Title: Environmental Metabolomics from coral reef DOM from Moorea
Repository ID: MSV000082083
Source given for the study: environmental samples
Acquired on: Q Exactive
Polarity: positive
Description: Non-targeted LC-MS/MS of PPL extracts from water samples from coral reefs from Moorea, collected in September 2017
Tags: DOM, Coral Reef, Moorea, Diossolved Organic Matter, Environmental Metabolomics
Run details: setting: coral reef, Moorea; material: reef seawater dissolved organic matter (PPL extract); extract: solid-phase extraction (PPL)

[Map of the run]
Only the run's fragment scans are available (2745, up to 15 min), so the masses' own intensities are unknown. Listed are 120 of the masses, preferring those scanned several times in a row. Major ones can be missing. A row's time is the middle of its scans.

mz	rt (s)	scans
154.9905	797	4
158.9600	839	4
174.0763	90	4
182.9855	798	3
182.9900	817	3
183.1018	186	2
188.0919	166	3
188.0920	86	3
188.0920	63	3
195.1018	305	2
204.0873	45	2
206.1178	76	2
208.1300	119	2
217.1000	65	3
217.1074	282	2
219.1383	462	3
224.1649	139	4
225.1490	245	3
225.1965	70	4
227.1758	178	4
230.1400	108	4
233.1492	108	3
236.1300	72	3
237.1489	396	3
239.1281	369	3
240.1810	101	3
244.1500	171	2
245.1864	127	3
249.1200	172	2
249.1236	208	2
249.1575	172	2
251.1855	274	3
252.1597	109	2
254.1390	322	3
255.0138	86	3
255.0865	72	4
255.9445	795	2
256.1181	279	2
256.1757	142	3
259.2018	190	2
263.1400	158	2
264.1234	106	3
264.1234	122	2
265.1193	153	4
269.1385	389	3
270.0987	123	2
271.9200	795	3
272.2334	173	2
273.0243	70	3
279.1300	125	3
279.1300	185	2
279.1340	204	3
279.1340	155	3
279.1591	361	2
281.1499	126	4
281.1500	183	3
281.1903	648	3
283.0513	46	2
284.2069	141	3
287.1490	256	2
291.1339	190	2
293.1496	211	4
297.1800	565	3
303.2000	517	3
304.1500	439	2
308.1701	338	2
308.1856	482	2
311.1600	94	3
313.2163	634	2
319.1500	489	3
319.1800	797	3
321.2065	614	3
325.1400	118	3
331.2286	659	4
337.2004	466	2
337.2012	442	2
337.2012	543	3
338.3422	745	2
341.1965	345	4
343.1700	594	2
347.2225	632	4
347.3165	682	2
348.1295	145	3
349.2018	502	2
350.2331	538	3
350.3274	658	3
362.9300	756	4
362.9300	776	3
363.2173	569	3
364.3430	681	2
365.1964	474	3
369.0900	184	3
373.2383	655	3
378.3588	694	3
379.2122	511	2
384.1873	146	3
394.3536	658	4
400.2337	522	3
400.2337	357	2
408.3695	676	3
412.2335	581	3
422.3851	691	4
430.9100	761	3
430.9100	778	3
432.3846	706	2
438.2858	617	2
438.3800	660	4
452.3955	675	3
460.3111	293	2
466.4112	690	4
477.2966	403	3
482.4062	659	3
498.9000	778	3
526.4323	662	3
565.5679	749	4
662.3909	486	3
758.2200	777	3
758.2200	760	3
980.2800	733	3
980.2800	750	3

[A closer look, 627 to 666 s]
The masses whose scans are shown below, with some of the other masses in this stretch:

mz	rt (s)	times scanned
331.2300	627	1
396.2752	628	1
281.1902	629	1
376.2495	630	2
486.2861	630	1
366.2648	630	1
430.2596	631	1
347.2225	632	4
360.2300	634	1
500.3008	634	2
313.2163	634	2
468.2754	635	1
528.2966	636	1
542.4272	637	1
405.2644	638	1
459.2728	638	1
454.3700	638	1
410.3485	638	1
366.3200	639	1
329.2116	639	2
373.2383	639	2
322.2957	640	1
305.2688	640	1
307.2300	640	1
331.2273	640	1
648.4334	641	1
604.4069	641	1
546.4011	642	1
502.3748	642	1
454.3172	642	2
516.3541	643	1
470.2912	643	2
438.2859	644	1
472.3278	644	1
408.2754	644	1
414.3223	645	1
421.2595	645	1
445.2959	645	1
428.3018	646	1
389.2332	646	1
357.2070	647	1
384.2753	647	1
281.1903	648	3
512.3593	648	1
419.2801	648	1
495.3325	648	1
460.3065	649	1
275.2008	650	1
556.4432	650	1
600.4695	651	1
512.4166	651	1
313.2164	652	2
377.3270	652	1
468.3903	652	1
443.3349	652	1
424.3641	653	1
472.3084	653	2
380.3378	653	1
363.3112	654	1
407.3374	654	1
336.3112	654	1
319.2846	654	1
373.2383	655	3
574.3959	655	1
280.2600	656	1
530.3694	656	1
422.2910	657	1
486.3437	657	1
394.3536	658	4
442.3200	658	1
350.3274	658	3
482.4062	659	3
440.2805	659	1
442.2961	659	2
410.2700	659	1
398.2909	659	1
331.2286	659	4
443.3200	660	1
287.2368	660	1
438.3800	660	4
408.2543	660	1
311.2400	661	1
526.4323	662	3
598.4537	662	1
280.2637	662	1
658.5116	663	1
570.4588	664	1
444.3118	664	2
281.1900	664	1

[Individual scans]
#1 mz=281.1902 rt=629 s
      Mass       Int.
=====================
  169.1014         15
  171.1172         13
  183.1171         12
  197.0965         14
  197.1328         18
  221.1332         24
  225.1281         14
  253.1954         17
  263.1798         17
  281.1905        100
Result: The ion is C20H25O+.
Peaks:
  169.1014: C13H13+
  171.1172: C13H15+
  183.1171: C14H15+
  197.0965: C14H13O+
  197.1328: C15H17+
  221.1332: C17H17+
  225.1281: C16H17O+
  253.1954: C19H25+
  263.1798: C20H23+
  281.1905: C20H25O+ precursor

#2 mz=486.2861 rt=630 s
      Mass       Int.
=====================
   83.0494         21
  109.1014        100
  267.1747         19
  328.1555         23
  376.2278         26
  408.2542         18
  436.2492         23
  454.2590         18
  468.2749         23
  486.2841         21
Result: The ion is C28H40NO6+.
Peaks:
  83.0494: C5H7O+
  109.1014: C8H13+
  267.1747: C19H23O+
  328.1555: C19H22NO4+
  376.2278: C25H30NO2+
  408.2542: C26H34NO3+
  436.2492: C27H34NO4+
  454.2590: C27H36NO5+
  468.2749: C28H38NO5+
  486.2841: C28H40NO6+ precursor

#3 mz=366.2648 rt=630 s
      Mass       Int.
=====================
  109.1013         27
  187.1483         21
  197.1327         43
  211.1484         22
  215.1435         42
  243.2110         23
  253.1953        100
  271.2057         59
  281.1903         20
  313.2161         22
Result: Ion C21H36NO4+, likely [M+NH4]+ of C21H32O4; structure open.
Peaks:
  109.1013: C8H13+
  187.1483: C14H19+
  197.1327: C15H17+
  243.2110: C18H27+
  253.1953: C19H25+
  271.2057: C19H27O+
  281.1903: C20H25O+
  313.2161: C21H29O2+

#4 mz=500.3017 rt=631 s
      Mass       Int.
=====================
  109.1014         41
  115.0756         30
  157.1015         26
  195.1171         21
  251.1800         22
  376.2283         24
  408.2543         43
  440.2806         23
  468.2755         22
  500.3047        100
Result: Mass differences fit CH4O to 468.2755, C2H4O2 to 440.2806. Ranked ion formulas (unconfirmed): C29H42NO6+ 0.86. Under C29H42NO6+: fragment formulas: 468.2755 C28H38NO5+, 440.2806 C27H38NO4+, 408.2543 C26H34NO3+, 251.1800 C19H23+, 195.1171 C15H15+, 157.1015 C12H13+, 115.0756 C6H11O2+, 109.1014 C8H13+.

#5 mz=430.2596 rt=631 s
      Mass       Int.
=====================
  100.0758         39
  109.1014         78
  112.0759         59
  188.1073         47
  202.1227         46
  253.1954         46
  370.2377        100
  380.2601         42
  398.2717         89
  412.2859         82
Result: Mass differences fit C2H4O2 to 370.2377. Fragments with one fitting formula: 112.0759 C6H10NO+, 109.1014 C8H13+, 100.0758 C5H10NO+.

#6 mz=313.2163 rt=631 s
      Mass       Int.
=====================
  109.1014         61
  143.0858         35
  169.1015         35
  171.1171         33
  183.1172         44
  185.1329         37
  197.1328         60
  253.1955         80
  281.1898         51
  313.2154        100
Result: Elutes with scan 3, and the two masses fit one molecule, C21H32O4, as [M+NH4]+ there and [M+H-2H2O]+ here. The ion is then C21H29O2+.
Peaks:
  109.1014: C8H13+
  143.0858: C11H11+
  169.1015: C13H13+
  171.1171: C13H15+
  183.1172: C14H15+
  185.1329: C14H17+
  197.1328: C15H17+
  253.1955: C19H25+
  281.1898: C20H25O+
  313.2154: C21H29O2+ precursor

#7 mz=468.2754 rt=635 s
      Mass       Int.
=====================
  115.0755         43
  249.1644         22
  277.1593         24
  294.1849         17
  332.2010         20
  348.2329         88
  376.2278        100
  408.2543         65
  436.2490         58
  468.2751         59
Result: The ion is C28H38NO5+.
Peaks:
  115.0755: C6H11O2+
  249.1644: C19H21+
  277.1593: C20H21O+
  294.1849: C20H24NO+
  332.2010: C23H26NO+
  348.2329: C24H30NO+
  376.2278: C25H30NO2+
  408.2543: C26H34NO3+
  436.2490: C27H34NO4+
  468.2751: C28H38NO5+ precursor

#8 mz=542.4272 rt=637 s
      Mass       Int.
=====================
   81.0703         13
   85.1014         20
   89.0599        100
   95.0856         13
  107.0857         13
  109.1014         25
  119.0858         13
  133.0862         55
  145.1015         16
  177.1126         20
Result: Ion C27H60NO9+, likely [M+NH4]+ of C27H56O9; structure open. Likely class: Organooxygen compounds. A better scan would help confirm this.
Ranked candidates for C27H56O9 [M+NH4]+:
  46% CCCCCCCCCCCOCCOCCOCCOCCOCCOCCOCCOCCO
  54% something else
Peaks:
  81.0703: C6H9+
  85.1014: C6H13+
  89.0599: C4H9O2+
  95.0856: C7H11+
  107.0857: C8H11+
  109.1014: C8H13+
  119.0858: C9H11+
  133.0862: C6H13O3+
  177.1126: C8H17O4+

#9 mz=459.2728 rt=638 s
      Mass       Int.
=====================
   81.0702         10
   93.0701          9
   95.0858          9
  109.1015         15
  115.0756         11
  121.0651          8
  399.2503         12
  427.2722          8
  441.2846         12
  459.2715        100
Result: Ion formula probably C25H40NaO6+. A better scan would help confirm this.
Peaks:
  81.0702: C6H9+
  93.0701: C7H9+
  95.0858: C7H11+
  109.1015: C8H13+
  115.0756: C6H11O2+
  121.0651: C8H9O+
  399.2503: C23H36NaO4+
  459.2715: C25H40NaO6+ precursor

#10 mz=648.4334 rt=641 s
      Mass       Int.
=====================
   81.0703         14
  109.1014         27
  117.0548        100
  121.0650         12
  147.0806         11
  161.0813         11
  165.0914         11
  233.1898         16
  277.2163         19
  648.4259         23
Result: Ion C33H62NO11+, likely [M+NH4]+ of C33H58O11; structure open.
Ranked candidates for C33H58O11 [M+NH4]+:
  18% CCCCCCCCc1ccc(OCCOCCOCCOCCOCCOCCOCCOCCOCC(=O)OC)cc1
  5% CCCCCCCCc1ccc(OCCOCCOCCOCCOCCOCCOCCOCCOCCC(=O)O)cc1
  77% something else
Peaks:
  81.0703: C6H9+
  109.1014: C8H13+
  117.0548: C5H9O3+
  121.0650: C8H9O+
  147.0806: C10H11O+
  161.0813: C7H13O4+
  165.0914: C10H13O2+
  233.1898: C16H25O+
  277.2163: C18H29O2+
  648.4259: C33H62NO11+ precursor

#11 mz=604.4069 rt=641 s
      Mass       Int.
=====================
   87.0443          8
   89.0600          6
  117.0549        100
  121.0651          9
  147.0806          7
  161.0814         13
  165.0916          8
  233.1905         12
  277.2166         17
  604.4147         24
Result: Ion C31H58NO10+, likely [M+NH4]+ of C31H54O10; structure open. Likely class: Benzene and substituted derivatives.
Ranked candidates for C31H54O10 [M+NH4]+:
  17% COC(=O)COCCOCCOCCOCCOCCOCCOCCOc1ccc(C(C)(C)CC(C)(C)C)cc1 (in silico)
  10% CCCCCCCCc1ccc(OCCOCCOCCOCCOCCOCCOCCOCC(=O)OC)cc1
  73% something else
Peaks:
  87.0443: C4H7O2+
  89.0600: C4H9O2+
  117.0549: C5H9O3+
  121.0651: C8H9O+
  147.0806: C10H11O+
  161.0814: C7H13O4+
  165.0916: C10H13O2+
  233.1905: C16H25O+
  277.2166: C18H29O2+

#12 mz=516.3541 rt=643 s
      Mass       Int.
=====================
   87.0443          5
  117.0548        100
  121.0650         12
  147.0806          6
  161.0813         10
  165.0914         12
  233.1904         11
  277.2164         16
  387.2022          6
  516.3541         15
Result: Ion C27H50NO8+, likely [M+NH4]+ of C27H46O8; structure open. Likely class: Benzene and substituted derivatives.
Ranked candidates for C27H46O8 [M+NH4]+:
  23% COC(=O)COCCOCCOCCOCCOCCOc1ccc(C(C)(C)CC(C)(C)C)cc1 (in silico)
  77% something else
Peaks:
  87.0443: C4H7O2+
  117.0548: C5H9O3+
  121.0650: C8H9O+
  147.0806: C10H11O+
  161.0813: C7H13O4+
  165.0914: C10H13O2+
  233.1904: C16H25O+
  277.2164: C18H29O2+
  387.2022: C19H31O8+
  516.3541: C27H50NO8+ precursor

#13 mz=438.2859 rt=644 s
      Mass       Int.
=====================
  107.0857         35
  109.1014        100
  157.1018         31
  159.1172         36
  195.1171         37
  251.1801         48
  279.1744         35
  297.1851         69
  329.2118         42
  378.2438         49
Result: Ion C24H40NO6+, likely [M+NH4]+ of C24H36O6; structure open.
Peaks:
  107.0857: C8H11+
  109.1014: C8H13+
  157.1018: C12H13+
  159.1172: C12H15+
  195.1171: C15H15+
  329.2118: C21H29O3+

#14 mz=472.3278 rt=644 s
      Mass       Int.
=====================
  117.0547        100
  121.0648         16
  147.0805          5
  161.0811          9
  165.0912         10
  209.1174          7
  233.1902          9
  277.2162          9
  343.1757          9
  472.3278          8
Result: Ion C25H46NO7+, likely [M+NH4]+ of C25H42O7; structure open. Likely class: Benzene and substituted derivatives.
Ranked candidates for C25H42O7 [M+NH4]+:
  21% COC(=O)COCCOCCOCCOCCOc1ccc(C(C)(C)CC(C)(C)C)cc1 (in silico)
  4% CCCCCCCCc1ccc(OCCOCCOCCOCCOCC(=O)OC)cc1
  75% something else
Peaks:
  117.0547: C5H9O3+
  121.0648: C8H9O+
  147.0805: C10H11O+
  161.0811: C7H13O4+
  165.0912: C10H13O2+
  209.1174: C12H17O3+
  233.1902: C16H25O+
  277.2162: C18H29O2+
  343.1757: C17H27O7+
  472.3278: C25H46NO7+ precursor

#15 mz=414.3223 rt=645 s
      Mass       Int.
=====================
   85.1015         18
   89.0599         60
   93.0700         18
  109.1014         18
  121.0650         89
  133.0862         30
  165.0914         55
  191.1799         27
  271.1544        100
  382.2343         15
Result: Ion C23H44NO5+, likely [M+NH4]+ of C23H40O5; structure open.
Peaks:
  85.1015: C6H13+
  93.0700: C7H9+
  109.1014: C8H13+
  121.0650: C8H9O+
  165.0914: C10H13O2+
  191.1799: C14H23+
  271.1544: C14H23O5+

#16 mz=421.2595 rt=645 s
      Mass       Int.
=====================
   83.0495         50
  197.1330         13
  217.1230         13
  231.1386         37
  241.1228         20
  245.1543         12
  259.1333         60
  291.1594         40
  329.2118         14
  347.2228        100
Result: The ion is C24H37O6+.
Peaks:
  83.0495: C5H7O+
  197.1330: C15H17+
  217.1230: C14H17O2+
  231.1386: C15H19O2+
  245.1543: C16H21O2+
  259.1333: C16H19O3+
  291.1594: C17H23O4+
  329.2118: C21H29O3+
  347.2228: C21H31O4+

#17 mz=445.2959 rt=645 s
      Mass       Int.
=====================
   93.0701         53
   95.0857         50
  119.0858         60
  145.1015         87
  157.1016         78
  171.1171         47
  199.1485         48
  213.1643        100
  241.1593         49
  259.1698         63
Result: Ion formula probably C27H41O5+.
Peaks:
  93.0701: C7H9+
  95.0857: C7H11+
  119.0858: C9H11+
  157.1016: C12H13+
  171.1171: C13H15+
  199.1485: C15H19+
  213.1643: C16H21+
  241.1593: C17H21O+
  259.1698: C17H23O2+

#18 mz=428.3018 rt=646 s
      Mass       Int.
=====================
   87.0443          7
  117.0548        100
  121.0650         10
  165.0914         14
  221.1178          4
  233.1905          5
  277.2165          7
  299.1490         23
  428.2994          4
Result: Ion C23H42NO6+, likely [M+NH4]+ of C23H38O6; structure open. Likely class: Benzene and substituted derivatives.
Ranked candidates for C23H38O6 [M+NH4]+:
  20% COC(=O)COCCOCCOCCOc1ccc(C(C)(C)CC(C)(C)C)cc1 (in silico)
  4% CCCCCCCCc1ccc(OCCOCCOCCOCC(=O)OC)cc1
  76% something else
Peaks:
  87.0443: C4H7O2+
  117.0548: C5H9O3+
  121.0650: C8H9O+
  165.0914: C10H13O2+
  221.1178: C13H17O3+
  233.1905: C16H25O+
  277.2165: C18H29O2+
  299.1490: C15H23O6+
  428.2994: C23H42NO6+ precursor

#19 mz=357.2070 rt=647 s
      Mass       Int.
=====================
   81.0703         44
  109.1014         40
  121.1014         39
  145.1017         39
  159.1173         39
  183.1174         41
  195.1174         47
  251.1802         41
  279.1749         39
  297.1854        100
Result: Mass differences fit C2H4O2 to 297.1854. Ranked ion formulas (unconfirmed): C22H29O4+ 0.76. Under C22H29O4+: assigned product ions: 297.1854 C20H25O2+, 279.1749 C20H23O+, 251.1802 C19H23+, 195.1174 C15H15+, 183.1174 C14H15+, 159.1173 C12H15+, 121.1014 C9H13+, 109.1014 C8H13+, 81.0703 C6H9+. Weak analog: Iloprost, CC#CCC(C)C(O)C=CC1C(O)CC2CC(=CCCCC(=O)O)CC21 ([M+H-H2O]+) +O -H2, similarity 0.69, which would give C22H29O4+.

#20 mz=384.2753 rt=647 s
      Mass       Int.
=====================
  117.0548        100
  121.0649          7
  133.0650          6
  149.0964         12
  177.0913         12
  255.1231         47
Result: The ion is C21H38NO5+. Likely class: Benzene and substituted derivatives.
Peaks:
  117.0548: C5H9O3+
  121.0649: C8H9O+
  133.0650: C9H9O+
  149.0964: C10H13O+
  177.0913: C11H13O2+
  255.1231: C13H19O5+

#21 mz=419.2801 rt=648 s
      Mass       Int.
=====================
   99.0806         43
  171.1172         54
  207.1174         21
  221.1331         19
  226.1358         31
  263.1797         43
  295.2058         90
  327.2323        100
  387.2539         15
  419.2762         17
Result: Ion C25H39O5+, likely [M+H]+ of C25H38O5; structure open.
Peaks:
  99.0806: C6H11O+
  171.1172: C13H15+
  207.1174: C16H15+
  221.1331: C17H17+
  226.1358: C16H18O+•
  327.2323: C22H31O2+
  387.2539: C24H35O4+
  419.2762: C25H39O5+ precursor

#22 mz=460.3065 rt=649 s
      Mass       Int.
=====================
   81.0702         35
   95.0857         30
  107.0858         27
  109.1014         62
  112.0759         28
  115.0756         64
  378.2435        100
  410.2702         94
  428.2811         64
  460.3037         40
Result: The ion is C27H42NO5+.
Peaks:
  81.0702: C6H9+
  95.0857: C7H11+
  107.0858: C8H11+
  109.1014: C8H13+
  112.0759: C6H10NO+
  115.0756: C6H11O2+
  378.2435: C25H32NO2+
  410.2702: C26H36NO3+
  428.2811: C26H38NO4+
  460.3037: C27H42NO5+ precursor

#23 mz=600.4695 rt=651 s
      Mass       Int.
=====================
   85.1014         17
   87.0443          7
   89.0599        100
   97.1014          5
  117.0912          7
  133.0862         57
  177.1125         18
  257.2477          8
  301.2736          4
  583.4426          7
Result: Ion C30H66NO10+, likely [M+NH4]+ of C30H62O10; structure open. Likely class: Organooxygen compounds.
Ranked candidates for C30H62O10 [M+NH4]+:
  51% CCCCCCCCCCOCC(C)OCC(C)OCCOCCOCCOCCOCCOCCOCCO
  3% Polidocanol, CCCCCCCCCCCCOCCOCCOCCOCCOCCOCCOCCOCCOCCO
  46% something else
Peaks:
  85.1014: C6H13+
  87.0443: C4H7O2+
  89.0599: C4H9O2+
  97.1014: C7H13+
  117.0912: C6H13O2+
  133.0862: C6H13O3+
  177.1125: C8H17O4+
  257.2477: C16H33O2+
  301.2736: C18H37O3+
  583.4426: C30H63O10+

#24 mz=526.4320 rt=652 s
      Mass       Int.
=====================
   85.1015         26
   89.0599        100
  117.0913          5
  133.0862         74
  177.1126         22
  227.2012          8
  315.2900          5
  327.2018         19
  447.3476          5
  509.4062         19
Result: Ion C27H60NO8+, likely [M+NH4]+ of C27H56O8; structure open. Likely class: Organooxygen compounds.
Ranked candidates for C27H56O8 [M+NH4]+:
  19% CCCCCCCCCCCCCOCCOCCOCCOCCOCCOCCOCCO
  10% CCCCCCCCCCCC(C)OCCOCCOCCOCCOCCOCCOCCO (in silico)
  71% something else
Peaks:
  85.1015: C6H13+
  117.0913: C6H13O2+
  227.2012: C14H27O2+
  327.2018: C14H31O8+
  509.4062: C27H57O8+

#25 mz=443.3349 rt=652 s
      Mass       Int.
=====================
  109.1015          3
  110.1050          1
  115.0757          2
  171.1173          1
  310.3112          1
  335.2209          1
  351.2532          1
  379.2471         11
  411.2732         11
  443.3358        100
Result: The ion is C23H48NaO6+. This ion alone may not settle the call.

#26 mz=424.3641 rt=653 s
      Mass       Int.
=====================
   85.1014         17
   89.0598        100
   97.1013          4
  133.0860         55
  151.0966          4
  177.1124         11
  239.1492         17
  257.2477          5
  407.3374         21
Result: [M+NH4]+ of C22H46O6; probably Laureth-5, CCCCCCCCCCCCOCCOCCOCCOCCOCCO or a near isomer. Likely class: Organooxygen compounds.
Peaks:
  85.1014: C6H13+
  97.1013: C7H13+
  151.0966: C6H15O4+
  239.1492: C10H23O6+
  407.3374: C22H47O6+

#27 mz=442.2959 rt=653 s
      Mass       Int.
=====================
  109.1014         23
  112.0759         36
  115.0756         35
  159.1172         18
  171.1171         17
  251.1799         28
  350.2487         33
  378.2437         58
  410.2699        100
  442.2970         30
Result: The ion is C27H40NO4+.
Peaks:
  109.1014: C8H13+
  112.0759: C6H10NO+
  115.0756: C6H11O2+
  159.1172: C12H15+
  171.1171: C13H15+
  251.1799: C19H23+
  350.2487: C24H32NO+
  378.2437: C25H32NO2+
  410.2699: C26H36NO3+
  442.2970: C27H40NO4+ precursor

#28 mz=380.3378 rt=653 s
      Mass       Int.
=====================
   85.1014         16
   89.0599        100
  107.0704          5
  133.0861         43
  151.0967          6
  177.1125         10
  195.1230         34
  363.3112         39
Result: [M+NH4]+ of C20H42O5; probably 3,6,9,12-Tetraoxatetracosan-1-ol, CCCCCCCCCCCCOCCOCCOCCOCCO or a near isomer. Likely class: Organooxygen compounds.
Peaks:
  85.1014: C6H13+
  107.0704: C4H11O3+
  151.0967: C6H15O4+
  195.1230: C8H19O5+
  363.3112: C20H43O5+

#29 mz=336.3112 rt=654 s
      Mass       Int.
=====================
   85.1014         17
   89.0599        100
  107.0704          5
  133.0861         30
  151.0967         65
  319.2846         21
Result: [M+NH4]+ of C18H38O4; probably Triethylene Glycol Monododecyl Ether, CCCCCCCCCCCCOCCOCCOCCO or a near isomer. Likely class: Organooxygen compounds.
Peaks:
  85.1014: C6H13+
  107.0704: C4H11O3+
  151.0967: C6H15O4+
  319.2846: C18H39O4+

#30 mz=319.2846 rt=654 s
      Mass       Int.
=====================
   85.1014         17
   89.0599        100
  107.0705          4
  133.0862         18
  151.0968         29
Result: Appears at about the same time as scan 29, and together they fit one molecule, C18H38O4, as [M+NH4]+ there and [M+H]+ here. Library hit: Triethylene Glycol Monododecyl Ether; C18H38O4; [M+H]+; CCCCCCCCCCCCOCCOCCOCCO. The spectrum does not place double bonds or branches.
Peaks:
  85.1014: C6H13+
  107.0705: C4H11O3+
  151.0968: C6H15O4+

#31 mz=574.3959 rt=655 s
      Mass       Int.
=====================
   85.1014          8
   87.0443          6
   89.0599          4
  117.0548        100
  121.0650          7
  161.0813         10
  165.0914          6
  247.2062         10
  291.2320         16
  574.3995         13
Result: Tentatively CCCCCCCCCc1ccc(OCCOCCOCCOCCOCCOCCOCC(=O)OC)cc1 or a related isomer (C30H52O9, [M+NH4]+). Likely class: Phenol ethers.
Ranked candidates for C30H52O9 [M+NH4]+:
  41% CCCCCCCCCc1ccc(OCCOCCOCCOCCOCCOCCOCC(=O)OC)cc1
  19% CCCCCCCCCc1ccc(OCCOCCOCCOCCOCCOCCOCCC(=O)O)cc1
  40% something else
Peaks:
  85.1014: C6H13+
  87.0443: C4H7O2+
  89.0599: C4H9O2+
  117.0548: C5H9O3+
  121.0650: C8H9O+
  161.0813: C7H13O4+
  165.0914: C10H13O2+
  247.2062: C17H27O+
  291.2320: C19H31O2+
  574.3995: C30H56NO9+ precursor

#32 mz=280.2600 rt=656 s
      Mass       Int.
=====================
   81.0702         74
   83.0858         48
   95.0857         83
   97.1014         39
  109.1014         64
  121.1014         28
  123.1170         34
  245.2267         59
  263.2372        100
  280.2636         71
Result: No confident match or formula.

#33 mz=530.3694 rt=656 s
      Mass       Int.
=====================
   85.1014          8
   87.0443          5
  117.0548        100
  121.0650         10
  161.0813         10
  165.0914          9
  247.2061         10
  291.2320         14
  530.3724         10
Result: Tentatively CCCCCCCCCc1ccc(OCCOCCOCCOCCOCCOCC(=O)OC)cc1 or a related isomer (C28H48O8, [M+NH4]+).
Ranked candidates for C28H48O8 [M+NH4]+:
  27% CCCCCCCCCc1ccc(OCCOCCOCCOCCOCCOCC(=O)OC)cc1
  9% CCCCCCC(C)(C)c1ccc(OCCOCCOCCOCCOCCOCC(=O)OC)cc1 (in silico)
  64% something else
Peaks:
  85.1014: C6H13+
  87.0443: C4H7O2+
  117.0548: C5H9O3+
  121.0650: C8H9O+
  161.0813: C7H13O4+
  165.0914: C10H13O2+
  247.2061: C17H27O+
  291.2320: C19H31O2+
  530.3724: C28H52NO8+ precursor

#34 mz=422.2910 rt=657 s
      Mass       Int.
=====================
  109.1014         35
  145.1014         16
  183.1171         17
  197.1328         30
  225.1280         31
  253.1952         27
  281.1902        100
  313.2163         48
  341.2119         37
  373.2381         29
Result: Ion C24H40NO5+, likely [M+NH4]+ of C24H36O5; structure open.
Peaks:
  109.1014: C8H13+
  183.1171: C14H15+
  197.1328: C15H17+
  225.1280: C16H17O+
  313.2163: C21H29O2+
  341.2119: C22H29O3+
  373.2381: C23H33O4+

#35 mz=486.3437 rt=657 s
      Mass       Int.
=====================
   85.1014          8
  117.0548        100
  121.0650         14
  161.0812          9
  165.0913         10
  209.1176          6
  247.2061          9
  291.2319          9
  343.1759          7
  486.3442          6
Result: Tentatively CCCCCCCCCc1ccc(OCCOCCOCCOCCOCC(=O)OC)cc1 or a related isomer (C26H44O7, [M+NH4]+).
Peaks:
  85.1014: C6H13+
  117.0548: C5H9O3+
  121.0650: C8H9O+
  161.0812: C7H13O4+
  165.0913: C10H13O2+
  209.1176: C12H17O3+
  247.2061: C17H27O+
  291.2319: C19H31O2+
  343.1759: C17H27O7+
  486.3442: C26H48NO7+ precursor

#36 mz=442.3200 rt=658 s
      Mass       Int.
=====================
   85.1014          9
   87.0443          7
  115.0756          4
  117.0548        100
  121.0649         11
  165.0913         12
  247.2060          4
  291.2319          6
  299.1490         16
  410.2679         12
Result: Fragments with one fitting formula: 165.0913 C10H13O2+, 121.0649 C8H9O+, 117.0548 C5H9O3+, 87.0443 C4H7O2+, 85.1014 C6H13+.

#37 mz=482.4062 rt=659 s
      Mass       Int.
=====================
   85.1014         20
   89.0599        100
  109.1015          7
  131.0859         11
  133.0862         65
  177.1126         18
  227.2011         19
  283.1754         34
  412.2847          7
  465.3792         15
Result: Ion C25H56NO7+, likely [M+NH4]+ of C25H52O7; structure open. Likely class: Organooxygen compounds.
Peaks:
  85.1014: C6H13+
  109.1015: C8H13+
  227.2011: C14H27O2+
  283.1754: C12H27O7+
  465.3792: C25H53O7+

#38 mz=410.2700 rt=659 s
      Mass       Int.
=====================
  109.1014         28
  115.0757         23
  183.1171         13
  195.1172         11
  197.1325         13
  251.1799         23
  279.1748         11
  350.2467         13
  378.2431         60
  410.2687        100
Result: Ion formula probably C26H36NO3+.
Peaks:
  109.1014: C8H13+
  115.0757: C6H11O2+
  183.1171: C14H15+
  195.1172: C15H15+
  197.1325: C15H17+
  251.1799: C19H23+
  279.1748: C20H23O+
  378.2431: C25H32NO2+
  410.2687: C26H36NO3+ precursor

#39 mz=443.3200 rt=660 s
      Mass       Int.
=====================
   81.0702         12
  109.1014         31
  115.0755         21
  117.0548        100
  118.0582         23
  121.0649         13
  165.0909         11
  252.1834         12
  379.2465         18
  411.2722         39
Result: Ion C24H44NO6+, likely [M+NH4]+ of C24H40O6; structure open. What was isolated is the M+1 isotope of that ion.

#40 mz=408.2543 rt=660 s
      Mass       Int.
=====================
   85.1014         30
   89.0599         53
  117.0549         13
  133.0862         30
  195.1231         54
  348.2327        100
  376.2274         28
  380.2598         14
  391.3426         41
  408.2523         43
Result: Mass differences fit CO to 380.2598, CH4O to 376.2274, C2H4O2 to 348.2327. Fragments with one fitting formula: 133.0862 C6H13O3+, 117.0549 C5H9O3+, 89.0599 C4H9O2+, 85.1014 C6H13+. Often a marker: 133.0862 (polyethylene glycol unit), 89.0599 (polyethylene glycol unit); isomers are possible.

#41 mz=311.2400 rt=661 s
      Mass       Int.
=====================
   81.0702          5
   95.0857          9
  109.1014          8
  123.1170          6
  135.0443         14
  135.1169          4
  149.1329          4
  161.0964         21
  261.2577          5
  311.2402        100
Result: Fragments with one fitting formula: 149.1329 C11H17+, 135.1169 C10H15+, 123.1170 C9H15+, 109.1014 C8H13+, 95.0857 C7H11+, 81.0702 C6H9+.

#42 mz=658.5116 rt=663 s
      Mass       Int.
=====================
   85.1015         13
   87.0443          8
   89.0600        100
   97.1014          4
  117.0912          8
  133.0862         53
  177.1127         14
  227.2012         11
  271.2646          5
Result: Tentatively C13-Alcohol-10-ethoxylate, CCCCCCCCCCCCCOCCOCCOCCOCCOCCOCCOCCOCCOCCOCCO or a related isomer (C33H68O11, [M+NH4]+). Likely class: Organooxygen compounds.
Ranked candidates for C33H68O11 [M+NH4]+:
  41% C13-Alcohol-10-ethoxylate, CCCCCCCCCCCCCOCCOCCOCCOCCOCCOCCOCCOCCOCCOCCO
  5% CC(C)CCCCCCCCCCOCCOCCOCCOCCOCCOCCOCCOCCOCCOCCO
  54% something else
Peaks:
  85.1015: C6H13+
  87.0443: C4H7O2+
  89.0600: C4H9O2+
  97.1014: C7H13+
  117.0912: C6H13O2+
  133.0862: C6H13O3+
  177.1127: C8H17O4+
  227.2012: C14H27O2+

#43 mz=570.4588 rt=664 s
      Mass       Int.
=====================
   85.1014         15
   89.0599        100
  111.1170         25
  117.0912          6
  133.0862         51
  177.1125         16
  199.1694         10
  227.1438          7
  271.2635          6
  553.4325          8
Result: Level 3: related to the [M+NH4]+ ion of Polidocanol, CCCCCCCCCCCCOCCOCCOCCOCCOCCOCCOCCOCCOCCO, with -CH2O (-30.0106 Da). (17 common, 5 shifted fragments) So [M+NH4]+ of C29H60O9. The scaffold is a hypothesis.
Peaks:
  85.1014: C6H13+
  89.0599: C4H9O2+
  111.1170: C8H15+
  117.0912: C6H13O2+
  133.0862: C6H13O3+
  177.1125: C8H17O4+
  271.2635: C17H35O2+
  553.4325: C29H61O9+

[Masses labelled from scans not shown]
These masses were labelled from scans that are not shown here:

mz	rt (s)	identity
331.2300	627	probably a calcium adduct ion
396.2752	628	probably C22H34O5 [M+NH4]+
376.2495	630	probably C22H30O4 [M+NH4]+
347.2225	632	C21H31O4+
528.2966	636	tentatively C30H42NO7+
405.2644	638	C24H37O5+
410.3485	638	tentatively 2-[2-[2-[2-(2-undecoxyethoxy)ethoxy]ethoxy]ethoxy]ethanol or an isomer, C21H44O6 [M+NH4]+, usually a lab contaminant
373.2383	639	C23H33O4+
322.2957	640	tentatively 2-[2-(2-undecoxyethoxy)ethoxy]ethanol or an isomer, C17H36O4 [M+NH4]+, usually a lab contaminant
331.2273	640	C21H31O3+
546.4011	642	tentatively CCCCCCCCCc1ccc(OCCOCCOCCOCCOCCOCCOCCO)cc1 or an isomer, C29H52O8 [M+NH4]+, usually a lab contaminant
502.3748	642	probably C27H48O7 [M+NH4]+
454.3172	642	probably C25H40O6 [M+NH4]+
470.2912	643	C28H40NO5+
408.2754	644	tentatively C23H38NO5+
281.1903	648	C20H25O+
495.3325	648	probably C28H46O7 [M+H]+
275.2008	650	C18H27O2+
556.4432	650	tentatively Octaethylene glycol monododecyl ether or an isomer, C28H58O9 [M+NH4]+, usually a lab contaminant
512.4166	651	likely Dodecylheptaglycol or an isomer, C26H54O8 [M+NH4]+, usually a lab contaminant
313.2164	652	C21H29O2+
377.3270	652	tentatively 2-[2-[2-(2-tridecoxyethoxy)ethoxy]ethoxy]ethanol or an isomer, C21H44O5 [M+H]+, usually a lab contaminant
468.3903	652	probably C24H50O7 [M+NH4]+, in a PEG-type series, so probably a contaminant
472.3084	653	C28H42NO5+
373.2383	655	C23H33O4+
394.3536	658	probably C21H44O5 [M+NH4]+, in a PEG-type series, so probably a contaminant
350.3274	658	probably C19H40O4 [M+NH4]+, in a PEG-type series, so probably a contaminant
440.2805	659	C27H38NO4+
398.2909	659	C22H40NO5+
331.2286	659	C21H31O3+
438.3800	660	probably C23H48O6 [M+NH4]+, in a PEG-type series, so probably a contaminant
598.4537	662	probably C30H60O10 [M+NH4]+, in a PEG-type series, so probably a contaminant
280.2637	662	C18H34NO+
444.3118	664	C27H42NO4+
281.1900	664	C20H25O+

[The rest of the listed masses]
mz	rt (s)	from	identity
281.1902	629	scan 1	C20H25O+
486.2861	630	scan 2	C28H40NO6+
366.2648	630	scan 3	probably C21H32O4 [M+NH4]+
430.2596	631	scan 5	unknown
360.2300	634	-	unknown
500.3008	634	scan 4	unknown
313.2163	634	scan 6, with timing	probably [M+H-2H2O]+ of the molecule that gives 366.2648 (C21H32O4)
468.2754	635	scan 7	C28H38NO5+
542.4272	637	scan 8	probably C27H56O9 [M+NH4]+
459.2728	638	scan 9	tentatively C25H40NaO6+
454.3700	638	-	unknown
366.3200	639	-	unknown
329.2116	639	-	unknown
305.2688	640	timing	probably [M+H]+ of the molecule that gives 322.2957 (tentatively 2-[2-(2-undecoxyethoxy)ethoxy]ethanol or an isomer), usually a lab contaminant
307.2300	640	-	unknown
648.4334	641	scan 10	probably C33H58O11 [M+NH4]+
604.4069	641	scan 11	probably C31H54O10 [M+NH4]+
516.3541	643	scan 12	probably C27H46O8 [M+NH4]+
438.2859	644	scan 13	probably C24H36O6 [M+NH4]+
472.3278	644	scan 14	probably C25H42O7 [M+NH4]+
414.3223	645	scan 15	probably C23H40O5 [M+NH4]+
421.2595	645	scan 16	C24H37O6+
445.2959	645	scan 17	tentatively C27H41O5+
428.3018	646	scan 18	probably C23H38O6 [M+NH4]+
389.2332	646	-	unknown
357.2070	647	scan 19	unknown
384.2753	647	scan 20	C21H38NO5+
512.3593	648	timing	probably [M+NH4]+ of the molecule that gives 495.3325 (C28H46O7)
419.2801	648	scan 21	probably C25H38O5 [M+H]+
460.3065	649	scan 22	C27H42NO5+
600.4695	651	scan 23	probably C30H62O10 [M+NH4]+, in a PEG-type series, so probably a contaminant
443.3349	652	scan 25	probably C23H48NaO6+
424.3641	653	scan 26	likely Laureth-5 or an isomer, C22H46O6 [M+NH4]+, usually a lab contaminant
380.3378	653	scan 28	likely 3,6,9,12-Tetraoxatetracosan-1-ol or an isomer, C20H42O5 [M+NH4]+, usually a lab contaminant
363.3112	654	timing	probably [M+H]+ of the molecule that gives 380.3378 (likely 3,6,9,12-Tetraoxatetracosan-1-ol or an isomer), usually a lab contaminant
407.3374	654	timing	probably [M+H]+ of the molecule that gives 424.3641 (likely Laureth-5 or an isomer), usually a lab contaminant
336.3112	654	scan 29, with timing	probably [M+NH4]+ of the molecule that gives 319.2846 (putatively Triethylene Glycol Monododecyl Ether or an isomer), usually a lab contaminant
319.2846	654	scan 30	putatively Triethylene Glycol Monododecyl Ether or an isomer, C18H38O4 [M+H]+, usually a lab contaminant
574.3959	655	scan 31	tentatively CCCCCCCCCc1ccc(OCCOCCOCCOCCOCCOCCOCC(=O)OC)cc1 or an isomer, C30H52O9 [M+NH4]+, usually a lab contaminant
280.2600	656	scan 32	unknown
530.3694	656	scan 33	tentatively CCCCCCCCCc1ccc(OCCOCCOCCOCCOCCOCC(=O)OC)cc1 or an isomer, C28H48O8 [M+NH4]+, usually a lab contaminant
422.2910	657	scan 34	probably C24H36O5 [M+NH4]+
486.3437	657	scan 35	tentatively CCCCCCCCCc1ccc(OCCOCCOCCOCCOCC(=O)OC)cc1 or an isomer, C26H44O7 [M+NH4]+, usually a lab contaminant
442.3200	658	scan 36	unknown
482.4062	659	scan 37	probably C25H52O7 [M+NH4]+, in a PEG-type series, so probably a contaminant
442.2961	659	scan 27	C27H40NO4+
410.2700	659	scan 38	tentatively C26H36NO3+
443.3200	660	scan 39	perhaps an isotope peak of C24H44NO6+
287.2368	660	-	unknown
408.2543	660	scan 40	unknown
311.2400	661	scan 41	unknown
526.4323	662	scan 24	probably C27H56O8 [M+NH4]+, in a PEG-type series, so probably a contaminant
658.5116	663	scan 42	tentatively C13-Alcohol-10-ethoxylate or an isomer, C33H68O11 [M+NH4]+, usually a lab contaminant
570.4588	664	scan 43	probably C29H60O9 [M+NH4]+, in a PEG-type series, so probably a contaminant

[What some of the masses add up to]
- At 630 s, 2 masses probably come from one molecule, C21H32O4: 366.2648 [M+NH4]+ and 313.2163 [M+H-2H2O]+.
- At 640 s, 2 masses probably come from one molecule, tentatively 2-[2-(2-undecoxyethoxy)ethoxy]ethanol or an isomer (C17H36O4), usually a lab contaminant: 322.2957 [M+NH4]+ and 305.2688 [M+H]+.
- At 648 s, 2 masses probably come from one molecule, C28H46O7: 495.3325 [M+H]+ and 512.3593 [M+NH4]+.
- At 653 s, 2 masses probably come from one molecule, likely Laureth-5 or an isomer (C22H46O6), usually a lab contaminant: 424.3641 [M+NH4]+ and 407.3374 [M+H]+.
- At 653 s, 2 masses probably come from one molecule, likely 3,6,9,12-Tetraoxatetracosan-1-ol or an isomer (C20H42O5), usually a lab contaminant: 380.3378 [M+NH4]+ and 363.3112 [M+H]+.
- At 654 s, 2 masses probably come from one molecule, putatively Triethylene Glycol Monododecyl Ether or an isomer (C18H38O4), usually a lab contaminant: 319.2846 [M+H]+ and 336.3112 [M+NH4]+.